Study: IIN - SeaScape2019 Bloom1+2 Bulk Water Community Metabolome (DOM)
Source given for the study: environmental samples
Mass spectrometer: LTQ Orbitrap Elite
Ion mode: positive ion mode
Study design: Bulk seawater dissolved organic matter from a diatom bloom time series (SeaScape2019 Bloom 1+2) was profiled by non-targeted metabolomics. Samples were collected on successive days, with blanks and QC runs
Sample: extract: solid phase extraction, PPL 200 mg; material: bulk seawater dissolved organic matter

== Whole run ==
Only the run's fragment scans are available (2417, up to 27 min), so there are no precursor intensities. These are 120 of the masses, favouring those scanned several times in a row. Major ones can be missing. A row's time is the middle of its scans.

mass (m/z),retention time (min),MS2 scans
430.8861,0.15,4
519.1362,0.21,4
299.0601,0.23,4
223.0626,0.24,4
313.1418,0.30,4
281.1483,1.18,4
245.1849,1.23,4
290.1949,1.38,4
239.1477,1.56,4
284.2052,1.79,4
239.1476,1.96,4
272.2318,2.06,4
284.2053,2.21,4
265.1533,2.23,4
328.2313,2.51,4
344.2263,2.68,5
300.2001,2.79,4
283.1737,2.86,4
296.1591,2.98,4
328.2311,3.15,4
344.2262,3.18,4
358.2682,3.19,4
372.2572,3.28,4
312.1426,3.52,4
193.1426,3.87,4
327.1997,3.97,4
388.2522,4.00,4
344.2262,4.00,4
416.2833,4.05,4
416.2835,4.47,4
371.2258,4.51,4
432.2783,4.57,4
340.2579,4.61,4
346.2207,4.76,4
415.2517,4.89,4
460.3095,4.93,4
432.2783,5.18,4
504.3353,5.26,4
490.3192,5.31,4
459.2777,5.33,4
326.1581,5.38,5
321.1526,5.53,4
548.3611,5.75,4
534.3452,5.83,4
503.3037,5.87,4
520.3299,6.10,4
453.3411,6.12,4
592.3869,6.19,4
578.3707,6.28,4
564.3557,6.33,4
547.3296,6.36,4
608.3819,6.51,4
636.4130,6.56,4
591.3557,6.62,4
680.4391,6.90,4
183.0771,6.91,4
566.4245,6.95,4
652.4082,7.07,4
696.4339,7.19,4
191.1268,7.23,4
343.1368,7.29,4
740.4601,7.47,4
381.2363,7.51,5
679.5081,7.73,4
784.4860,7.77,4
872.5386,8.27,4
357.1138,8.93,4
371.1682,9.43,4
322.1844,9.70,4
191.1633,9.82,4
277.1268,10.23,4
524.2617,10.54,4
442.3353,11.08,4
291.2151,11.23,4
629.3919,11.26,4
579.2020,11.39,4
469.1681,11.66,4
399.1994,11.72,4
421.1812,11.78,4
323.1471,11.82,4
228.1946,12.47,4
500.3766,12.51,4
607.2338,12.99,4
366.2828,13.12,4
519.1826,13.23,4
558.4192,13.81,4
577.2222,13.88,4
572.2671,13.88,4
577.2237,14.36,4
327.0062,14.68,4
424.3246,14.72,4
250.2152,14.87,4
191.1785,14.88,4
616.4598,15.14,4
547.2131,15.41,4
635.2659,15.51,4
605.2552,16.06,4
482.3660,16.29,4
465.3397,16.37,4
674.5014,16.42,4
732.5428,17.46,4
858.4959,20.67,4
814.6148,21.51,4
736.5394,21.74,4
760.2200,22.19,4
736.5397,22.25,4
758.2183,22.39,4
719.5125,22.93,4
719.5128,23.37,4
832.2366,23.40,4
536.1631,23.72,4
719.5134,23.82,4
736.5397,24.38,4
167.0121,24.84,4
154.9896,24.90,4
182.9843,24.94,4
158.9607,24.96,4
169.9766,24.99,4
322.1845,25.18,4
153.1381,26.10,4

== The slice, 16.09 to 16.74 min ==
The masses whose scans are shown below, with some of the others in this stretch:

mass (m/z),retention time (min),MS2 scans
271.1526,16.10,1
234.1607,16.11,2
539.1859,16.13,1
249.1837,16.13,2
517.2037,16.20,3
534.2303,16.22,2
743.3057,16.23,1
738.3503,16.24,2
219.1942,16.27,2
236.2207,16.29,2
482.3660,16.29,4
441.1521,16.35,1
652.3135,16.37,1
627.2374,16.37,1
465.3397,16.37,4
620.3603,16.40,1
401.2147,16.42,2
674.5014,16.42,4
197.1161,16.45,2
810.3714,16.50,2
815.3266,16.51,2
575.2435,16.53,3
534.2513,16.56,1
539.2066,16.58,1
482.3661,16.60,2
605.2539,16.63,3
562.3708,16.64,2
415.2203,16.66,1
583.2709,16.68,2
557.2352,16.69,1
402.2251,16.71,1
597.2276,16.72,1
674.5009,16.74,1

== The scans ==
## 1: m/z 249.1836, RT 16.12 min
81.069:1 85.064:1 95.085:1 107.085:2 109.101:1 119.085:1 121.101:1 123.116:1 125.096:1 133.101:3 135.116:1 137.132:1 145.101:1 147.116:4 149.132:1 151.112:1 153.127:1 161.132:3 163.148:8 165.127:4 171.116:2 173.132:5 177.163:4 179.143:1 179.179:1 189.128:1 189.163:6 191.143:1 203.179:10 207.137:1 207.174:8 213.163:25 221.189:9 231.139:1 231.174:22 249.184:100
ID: Ion C16H25O2+, likely [M+H]+ of C16H24O2; structure open.
Assigned peaks:
  249.184 C16H25O2+ precursor
  231.174 C16H23O+ (loss of H2O)
  221.189 C15H25O+ (loss of CO)
  213.163 C16H21+ (loss of 2 H2O)
  207.174 C14H23O+ (loss of C2H2O)
  207.137 C13H19O2+ (loss of C3H6)
  203.179 C15H23+ (loss of CH2O2)
  189.163 C14H21+ (loss of C2H4O2)
  179.143 C12H19O+ (loss of C4H6O)
  177.163 C13H21+ (loss of C3H4O2)
  173.132 C13H17+ (loss of C3H8O2)
  171.116 C13H15+
  165.127 C11H17O+ (loss of C5H8O)
  163.148 C12H19+ (loss of C4H6O2)
  161.132 C12H17+ (loss of C4H8O2)
  147.116 C11H15+
  133.101 C10H13+
  121.101 C9H13+
  109.101 C8H13+
  107.085 C8H11+
  95.085 C7H11+

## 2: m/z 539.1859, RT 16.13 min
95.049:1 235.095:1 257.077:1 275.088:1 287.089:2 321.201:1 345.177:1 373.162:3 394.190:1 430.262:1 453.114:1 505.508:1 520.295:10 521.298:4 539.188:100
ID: Ion C27H32NaO10+, likely [M+Na]+ of C27H32O10; structure open.

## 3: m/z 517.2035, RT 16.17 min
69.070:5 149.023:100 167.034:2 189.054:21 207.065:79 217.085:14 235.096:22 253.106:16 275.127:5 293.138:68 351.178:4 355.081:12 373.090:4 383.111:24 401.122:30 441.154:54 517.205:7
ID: Elutes with scan 2, and the two masses fit one molecule, C27H32O10, as [M+Na]+ there and [M+H]+ here. The ion is then C27H33O10+.
Assigned peaks:
  517.205 C27H33O10+ precursor
  441.154 C24H25O8+ (loss of C3H8O2)
  401.122 C21H21O8+
  383.111 C21H19O7+
  355.081 C19H15O7+
  351.178 C19H27O6+
  293.138 C16H21O5+
  275.127 C16H19O4+
  253.106 C13H17O5+
  235.096 C13H15O4+
  217.085 C13H13O3+
  207.065 C11H11O4+
  189.054 C11H9O3+
  149.023 C8H5O3+
  69.070 C5H9+

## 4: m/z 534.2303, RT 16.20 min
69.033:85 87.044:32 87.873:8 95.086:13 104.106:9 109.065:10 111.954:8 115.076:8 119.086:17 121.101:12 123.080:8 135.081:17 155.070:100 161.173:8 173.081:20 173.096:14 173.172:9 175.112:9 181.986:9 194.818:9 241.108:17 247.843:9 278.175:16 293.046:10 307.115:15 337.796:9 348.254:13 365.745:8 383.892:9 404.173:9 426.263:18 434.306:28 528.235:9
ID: Ion formula probably C27H36NO10+.
Assigned peaks:
  278.175 C16H24NO3+
  175.112 C12H15O+
  173.096 C12H13O+
  173.081 C8H13O4+
  155.070 C8H11O3+
  135.081 C9H11O+
  123.080 C8H11O+
  121.101 C9H13+
  119.086 C9H11+
  115.076 C6H11O2+
  109.065 C7H9O+
  104.106 C5H14NO+
  95.086 C7H11+
  87.044 C4H7O2+
  69.033 C4H5O+

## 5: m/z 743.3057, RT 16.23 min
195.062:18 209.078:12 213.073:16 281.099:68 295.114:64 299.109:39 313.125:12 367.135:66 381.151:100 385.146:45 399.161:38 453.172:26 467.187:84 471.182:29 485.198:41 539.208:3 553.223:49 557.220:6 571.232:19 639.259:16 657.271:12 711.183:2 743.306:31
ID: Ion C33H52NaO17+, likely [M+Na]+ of C33H52O17; structure open. Class: Carboxylic acids and derivatives.
Assigned peaks:
  743.306 C33H52NaO17+ precursor
  657.271 C29H46NaO15+ (loss of C4H6O2)
  639.259 C29H44NaO14+
  553.223 C25H38NaO12+
  485.198 C21H34NaO11+
  471.182 C20H32NaO11+
  467.187 C21H32NaO10+
  453.172 C20H30NaO10+
  399.161 C17H28NaO9+
  385.146 C16H26NaO9+
  381.151 C17H26NaO8+
  367.135 C16H24NaO8+
  313.125 C13H22NaO7+
  299.109 C12H20NaO7+
  295.114 C13H20NaO6+
  281.099 C12H18NaO6+
  213.073 C8H14NaO5+
  209.078 C9H14NaO4+
  195.062 C8H12NaO4+
Possible structures for C33H52O17 [M+Na]+ (probability):
  0.16 COC(=O)CC(C)OC(=O)CC(C)OC(=O)CC(C)OC(=O)CC(C)OC(=O)CC(C)OC(=O)CC(C)OC(=O)CC(C)OC(=O)CC(C)O (in silico)
  0.84 something else

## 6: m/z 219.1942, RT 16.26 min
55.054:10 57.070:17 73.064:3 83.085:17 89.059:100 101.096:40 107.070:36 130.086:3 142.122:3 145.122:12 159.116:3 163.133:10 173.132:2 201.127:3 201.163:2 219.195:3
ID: The ion is C12H27O3+. Class: Organooxygen compounds.
Assigned peaks:
  219.195 C12H27O3+ precursor
  163.133 C8H19O3+ (loss of C4H8)
  145.122 C8H17O2+ (loss of C4H10O)
  107.070 C4H11O3+
  101.096 C6H13O+
  83.085 C6H11+
  57.070 C4H9+
  55.054 C4H7+

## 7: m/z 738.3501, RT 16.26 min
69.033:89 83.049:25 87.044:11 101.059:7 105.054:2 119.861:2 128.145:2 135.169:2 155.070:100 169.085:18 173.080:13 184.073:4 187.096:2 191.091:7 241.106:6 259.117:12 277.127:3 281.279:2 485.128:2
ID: Appears at about the same time as scan 5, and together they fit one molecule, C33H52O17, as [M+Na]+ there and [M+NH4]+ here. That would make the ion C33H56NO17+.
Assigned peaks:
  259.117 C12H19O6+
  241.106 C12H17O5+
  191.091 C8H15O5+
  173.080 C8H13O4+
  169.085 C9H13O3+
  155.070 C8H11O3+
  101.059 C5H9O2+
  87.044 C4H7O2+
  83.049 C5H7O+
  69.033 C4H5O+
Possible structures for C33H52O17 [M+NH4]+ (probability):
  0.20 COC(=O)CC(C)OC(=O)CC(C)OC(=O)CC(C)OC(=O)CC(C)OC(=O)CC(C)OC(=O)CC(C)OC(=O)CC(C)OC(=O)CC(C)O (in silico)
  0.80 something else

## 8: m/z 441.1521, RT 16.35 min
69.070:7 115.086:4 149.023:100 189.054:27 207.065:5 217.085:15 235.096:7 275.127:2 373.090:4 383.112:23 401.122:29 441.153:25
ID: The ion is C24H25O8+. Class: Benzene and substituted derivatives.
Assigned peaks:
  441.153 C24H25O8+ precursor
  401.122 C21H21O8+ (loss of C3H4)
  383.112 C21H19O7+ (loss of C3H6O)
  235.096 C13H15O4+
  217.085 C13H13O3+
  207.065 C11H11O4+
  189.054 C11H9O3+
  149.023 C8H5O3+
  69.070 C5H9+

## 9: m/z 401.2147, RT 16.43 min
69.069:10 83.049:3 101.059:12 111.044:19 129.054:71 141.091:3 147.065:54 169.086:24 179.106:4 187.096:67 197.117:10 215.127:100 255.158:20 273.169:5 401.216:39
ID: Ion C20H33O8+, likely [M+H]+ of C20H32O8; structure open.
Assigned peaks:
  401.216 C20H33O8+ precursor
  273.169 C14H25O5+
  255.158 C14H23O4+
  215.127 C11H19O4+
  197.117 C11H17O3+
  187.096 C9H15O4+
  169.086 C9H13O3+
  147.065 C6H11O4+
  129.054 C6H9O3+
  111.044 C6H7O2+
  101.059 C5H9O2+
  69.069 C5H9+

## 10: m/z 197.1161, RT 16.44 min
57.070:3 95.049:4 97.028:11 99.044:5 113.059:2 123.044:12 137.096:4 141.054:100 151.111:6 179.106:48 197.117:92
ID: Ion C11H17O3+, likely [M+H]+ of C11H16O3; structure open.
Assigned peaks:
  197.117 C11H17O3+ precursor
  179.106 C11H15O2+ (loss of H2O)
  151.111 C10H15O+ (loss of CH2O2)
  141.054 C7H9O3+ (loss of C4H8)
  123.044 C7H7O2+ (loss of C4H10O)
  99.044 C5H7O2+ (loss of C6H10O)
  97.028 C5H5O2+
Possible structures for C11H16O3 [M+H]+ (probability):
  0.07 5,5-dimethyl-2-(2-oxopropyl)cyclohexane-1,3-dione, CC(=O)CC1C(=O)CC(C)(C)CC1=O
  0.03 2-tert-butyl-4,8-dioxatricyclo[4.2.1.03,7]nonan-5-one, CC(C)(C)C1C2CC3C(=O)OC1C3O2
  0.90 something else

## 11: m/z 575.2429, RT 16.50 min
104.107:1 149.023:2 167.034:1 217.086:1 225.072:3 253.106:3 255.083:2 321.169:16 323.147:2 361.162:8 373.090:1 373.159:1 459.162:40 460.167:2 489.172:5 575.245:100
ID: Ion C28H40NaO11+, likely [M+Na]+ of C28H40O11; structure open.
Assigned peaks:
  575.245 C28H40NaO11+ precursor
  489.172 C23H30NaO10+ (loss of C5H10O)
  459.162 C22H28NaO9+
  361.162 C18H26NaO6+
  323.147 C17H23O6+
  321.169 C18H25O5+
  255.083 C10H16NaO6+
  253.106 C13H17O5+
  225.072 C9H14NaO5+
  149.023 C8H5O3+

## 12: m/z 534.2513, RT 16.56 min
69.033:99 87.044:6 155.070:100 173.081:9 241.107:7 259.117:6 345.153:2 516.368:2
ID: Ion C24H40NO12+, likely [M+NH4]+ of C24H36O12; structure open. Class: Carboxylic acids and derivatives.
Assigned peaks:
  259.117 C12H19O6+
  241.107 C12H17O5+
  173.081 C8H13O4+
  155.070 C8H11O3+
  87.044 C4H7O2+
  69.033 C4H5O+
Possible structures for C24H36O12 [M+NH4]+ (probability):
  0.41 CC1CC(=O)OC(C)CC(=O)OC(C)CC(=O)OC(C)CC(=O)OC(C)CC(=O)OC(C)CC(=O)O1
  0.59 something else

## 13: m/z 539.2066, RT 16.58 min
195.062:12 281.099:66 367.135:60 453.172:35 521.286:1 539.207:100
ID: Comes out with scan 12, and the two masses fit one molecule, C24H36O12, as [M+NH4]+ there and [M+Na]+ here. So this ion is probably C24H36NaO12+.
Assigned peaks:
  539.207 C24H36NaO12+ precursor
  453.172 C20H30NaO10+ (loss of C4H6O2)
  367.135 C16H24NaO8+
  281.099 C12H18NaO6+
  195.062 C8H12NaO4+

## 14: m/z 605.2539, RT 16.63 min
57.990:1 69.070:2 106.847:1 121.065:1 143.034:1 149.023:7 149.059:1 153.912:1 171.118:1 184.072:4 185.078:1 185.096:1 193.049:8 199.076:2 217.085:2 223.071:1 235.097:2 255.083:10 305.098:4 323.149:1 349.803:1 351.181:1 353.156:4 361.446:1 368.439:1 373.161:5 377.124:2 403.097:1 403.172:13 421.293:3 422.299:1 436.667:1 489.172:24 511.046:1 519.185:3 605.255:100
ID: Ion C29H42NaO12+, likely [M+Na]+ of C29H42O12; structure open.
Assigned peaks:
  605.255 C29H42NaO12+ precursor
  489.172 C23H30NaO10+
  421.293 C25H41O5+
  403.172 C20H28NaO7+
  373.161 C19H26NaO6+
  353.156 C16H26NaO7+
  305.098 C14H18NaO6+
  255.083 C10H16NaO6+
  217.085 C13H13O3+
  193.049 C10H9O4+
  149.023 C8H5O3+
  143.034 C6H7O4+
  69.070 C5H9+

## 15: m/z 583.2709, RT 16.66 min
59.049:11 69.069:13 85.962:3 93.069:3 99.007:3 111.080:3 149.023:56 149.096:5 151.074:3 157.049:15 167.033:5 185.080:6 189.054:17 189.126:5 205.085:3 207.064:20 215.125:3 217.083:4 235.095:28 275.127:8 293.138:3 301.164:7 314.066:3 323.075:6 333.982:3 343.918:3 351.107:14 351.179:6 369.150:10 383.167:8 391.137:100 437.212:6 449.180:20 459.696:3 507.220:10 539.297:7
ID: Elutes with scan 14, and the two masses fit one molecule, C29H42O12, as [M+Na]+ there and [M+H]+ here. The ion is then C29H43O12+.
Assigned peaks:
  507.220 C26H35O10+ (loss of C3H8O2)
  449.180 C23H29O9+
  391.137 C20H23O8+
  351.179 C19H27O6+
  351.107 C17H19O8+
  323.075 C15H15O8+
  301.164 C15H25O6+
  275.127 C16H19O4+
  235.095 C13H15O4+
  207.064 C11H11O4+
  189.126 C13H17O+
  189.054 C11H9O3+
  185.080 C9H13O4+
  167.033 C8H7O4+
  157.049 C7H9O4+
  149.096 C10H13O+
  149.023 C8H5O3+
  69.069 C5H9+
  59.049 C3H7O+

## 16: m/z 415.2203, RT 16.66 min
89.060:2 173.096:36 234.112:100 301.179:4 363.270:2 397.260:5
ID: Ion formula probably C23H31N2O5+.
Assigned peaks:
  301.179 C19H25O3+
  234.112 C13H16NO3+
  173.096 C12H13O+

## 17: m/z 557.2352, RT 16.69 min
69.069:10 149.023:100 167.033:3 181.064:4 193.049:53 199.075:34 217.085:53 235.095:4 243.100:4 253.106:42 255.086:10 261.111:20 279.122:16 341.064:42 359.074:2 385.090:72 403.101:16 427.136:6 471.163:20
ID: Ion formula probably C30H37O10+.
Assigned peaks:
  471.163 C25H27O9+ (loss of C5H10O)
  427.136 C23H23O8+
  403.101 C20H19O9+
  385.090 C20H17O8+
  341.064 C18H13O7+
  279.122 C15H19O5+
  261.111 C15H17O4+
  255.086 C12H15O6+
  253.106 C13H17O5+
  243.100 C15H15O3+
  217.085 C13H13O3+
  199.075 C13H11O2+
  193.049 C10H9O4+
  181.064 C13H9O+
  149.023 C8H5O3+
  69.069 C5H9+

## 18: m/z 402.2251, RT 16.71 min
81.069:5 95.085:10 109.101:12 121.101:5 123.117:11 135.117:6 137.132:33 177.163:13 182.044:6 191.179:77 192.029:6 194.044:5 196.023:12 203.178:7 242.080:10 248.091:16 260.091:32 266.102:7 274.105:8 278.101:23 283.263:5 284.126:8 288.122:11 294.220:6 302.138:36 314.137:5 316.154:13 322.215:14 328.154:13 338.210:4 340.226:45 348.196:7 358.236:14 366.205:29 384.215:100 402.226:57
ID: The ion is C23H32NO5+.
Assigned peaks:
  402.226 C23H32NO5+ precursor
  384.215 C23H30NO4+ (loss of H2O)
  366.205 C23H28NO3+ (loss of 2 H2O)
  358.236 C22H32NO3+ (loss of CO2)
  348.196 C23H26NO2+ (loss of 3 H2O)
  340.226 C22H30NO2+ (loss of CH2O3)
  338.210 C22H28NO2+ (loss of CH2O2 + H2O)
  328.154 C19H22NO4+ (loss of C4H10O)
  322.215 C22H28NO+ (loss of CH4O4)
  316.154 C18H22NO4+ (loss of C5H10O)
  314.137 C18H20NO4+ (loss of C5H12O)
  302.138 C17H20NO4+
  294.220 C21H28N+
  288.122 C16H18NO4+
  284.126 C17H18NO3+
  278.101 C14H16NO5+
  266.102 C13H16NO5+
  260.091 C14H14NO4+
  248.091 C13H14NO4+
  242.080 C14H12NO3+
  203.178 C15H23+
  196.023 C8H6NO5+
  194.044 C9H8NO4+
  192.029 C9H6NO4+
  191.179 C14H23+
  182.044 C8H8NO4+
  177.163 C13H21+
  137.132 C10H17+
  135.117 C10H15+
  123.117 C9H15+
  121.101 C9H13+
  109.101 C8H13+
  95.085 C7H11+
  81.069 C6H9+

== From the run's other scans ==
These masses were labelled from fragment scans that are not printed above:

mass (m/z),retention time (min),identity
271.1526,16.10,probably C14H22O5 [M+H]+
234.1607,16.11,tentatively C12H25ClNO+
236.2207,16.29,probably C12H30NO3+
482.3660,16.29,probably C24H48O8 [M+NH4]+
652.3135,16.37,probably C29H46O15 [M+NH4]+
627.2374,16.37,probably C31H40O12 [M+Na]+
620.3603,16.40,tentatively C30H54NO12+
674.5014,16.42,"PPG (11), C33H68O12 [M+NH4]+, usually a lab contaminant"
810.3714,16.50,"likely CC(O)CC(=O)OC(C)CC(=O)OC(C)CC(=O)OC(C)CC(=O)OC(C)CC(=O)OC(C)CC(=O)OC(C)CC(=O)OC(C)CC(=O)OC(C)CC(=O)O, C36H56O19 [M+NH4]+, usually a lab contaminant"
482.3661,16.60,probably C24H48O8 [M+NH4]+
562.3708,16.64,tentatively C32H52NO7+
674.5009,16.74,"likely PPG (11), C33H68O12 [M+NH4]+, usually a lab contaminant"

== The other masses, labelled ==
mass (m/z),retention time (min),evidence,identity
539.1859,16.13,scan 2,probably C27H32O10 [M+Na]+
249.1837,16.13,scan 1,probably C16H24O2 [M+H]+
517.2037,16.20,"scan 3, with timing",probably [M+H]+ of the molecule that gives 539.1859 (C27H32O10)
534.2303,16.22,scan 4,tentatively C27H36NO10+
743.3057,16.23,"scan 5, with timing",probably [M+Na]+ of the molecule that gives 738.3503 (C33H52O17)
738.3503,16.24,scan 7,probably C33H52O17 [M+NH4]+
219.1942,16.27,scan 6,C12H27O3+
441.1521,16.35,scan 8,C24H25O8+
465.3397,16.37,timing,probably [M+H]+ of the molecule that gives 482.3660 (C24H48O8)
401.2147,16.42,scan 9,probably C20H32O8 [M+H]+
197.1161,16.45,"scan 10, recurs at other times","probably C11H16O3 [M+H]+ (perhaps background, or a peak's tail)"
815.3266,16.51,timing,"probably [M+Na]+ of the molecule that gives 810.3714 (C36H56O19), usually a lab contaminant"
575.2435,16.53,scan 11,probably C28H40O11 [M+Na]+
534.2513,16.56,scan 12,probably C24H36O12 [M+NH4]+
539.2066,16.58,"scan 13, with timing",probably [M+Na]+ of the molecule that gives 534.2513 (C24H36O12)
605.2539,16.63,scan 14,probably C29H42O12 [M+Na]+
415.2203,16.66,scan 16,tentatively C23H31N2O5+
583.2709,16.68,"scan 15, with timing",probably [M+H]+ of the molecule that gives 605.2539 (C29H42O12)
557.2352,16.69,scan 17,tentatively C30H37O10+
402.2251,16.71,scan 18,C23H32NO5+
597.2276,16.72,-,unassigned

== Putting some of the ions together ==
- At 16.13 min, 2 masses probably come from one molecule, C27H32O10: 539.1859 [M+Na]+ and 517.2037 [M+H]+.
- At 16.24 min, 2 masses probably come from one molecule, C33H52O17: 738.3503 [M+NH4]+ and 743.3057 [M+Na]+.
- At 16.29 min, 2 masses probably come from one molecule, C24H48O8: 482.3660 [M+NH4]+ and 465.3397 [M+H]+.
- At 16.50 min, 2 masses probably come from one molecule, likely CC(O)CC(=O)OC(C)CC(=O)OC(C)CC(=O)OC(C)CC(=O)OC(C)CC(=O)OC(C)CC(=O)OC(C)CC(=O)OC(C)CC(=O)OC(C)CC(=O)O (C36H56O19), usually a lab contaminant: 810.3714 [M+NH4]+ and 815.3266 [M+Na]+.
- At 16.56 min, 2 masses probably come from one molecule, C24H36O12: 534.2513 [M+NH4]+ and 539.2066 [M+Na]+.
- At 16.63 min, 2 masses probably come from one molecule, C29H42O12: 605.2539 [M+Na]+ and 583.2709 [M+H]+.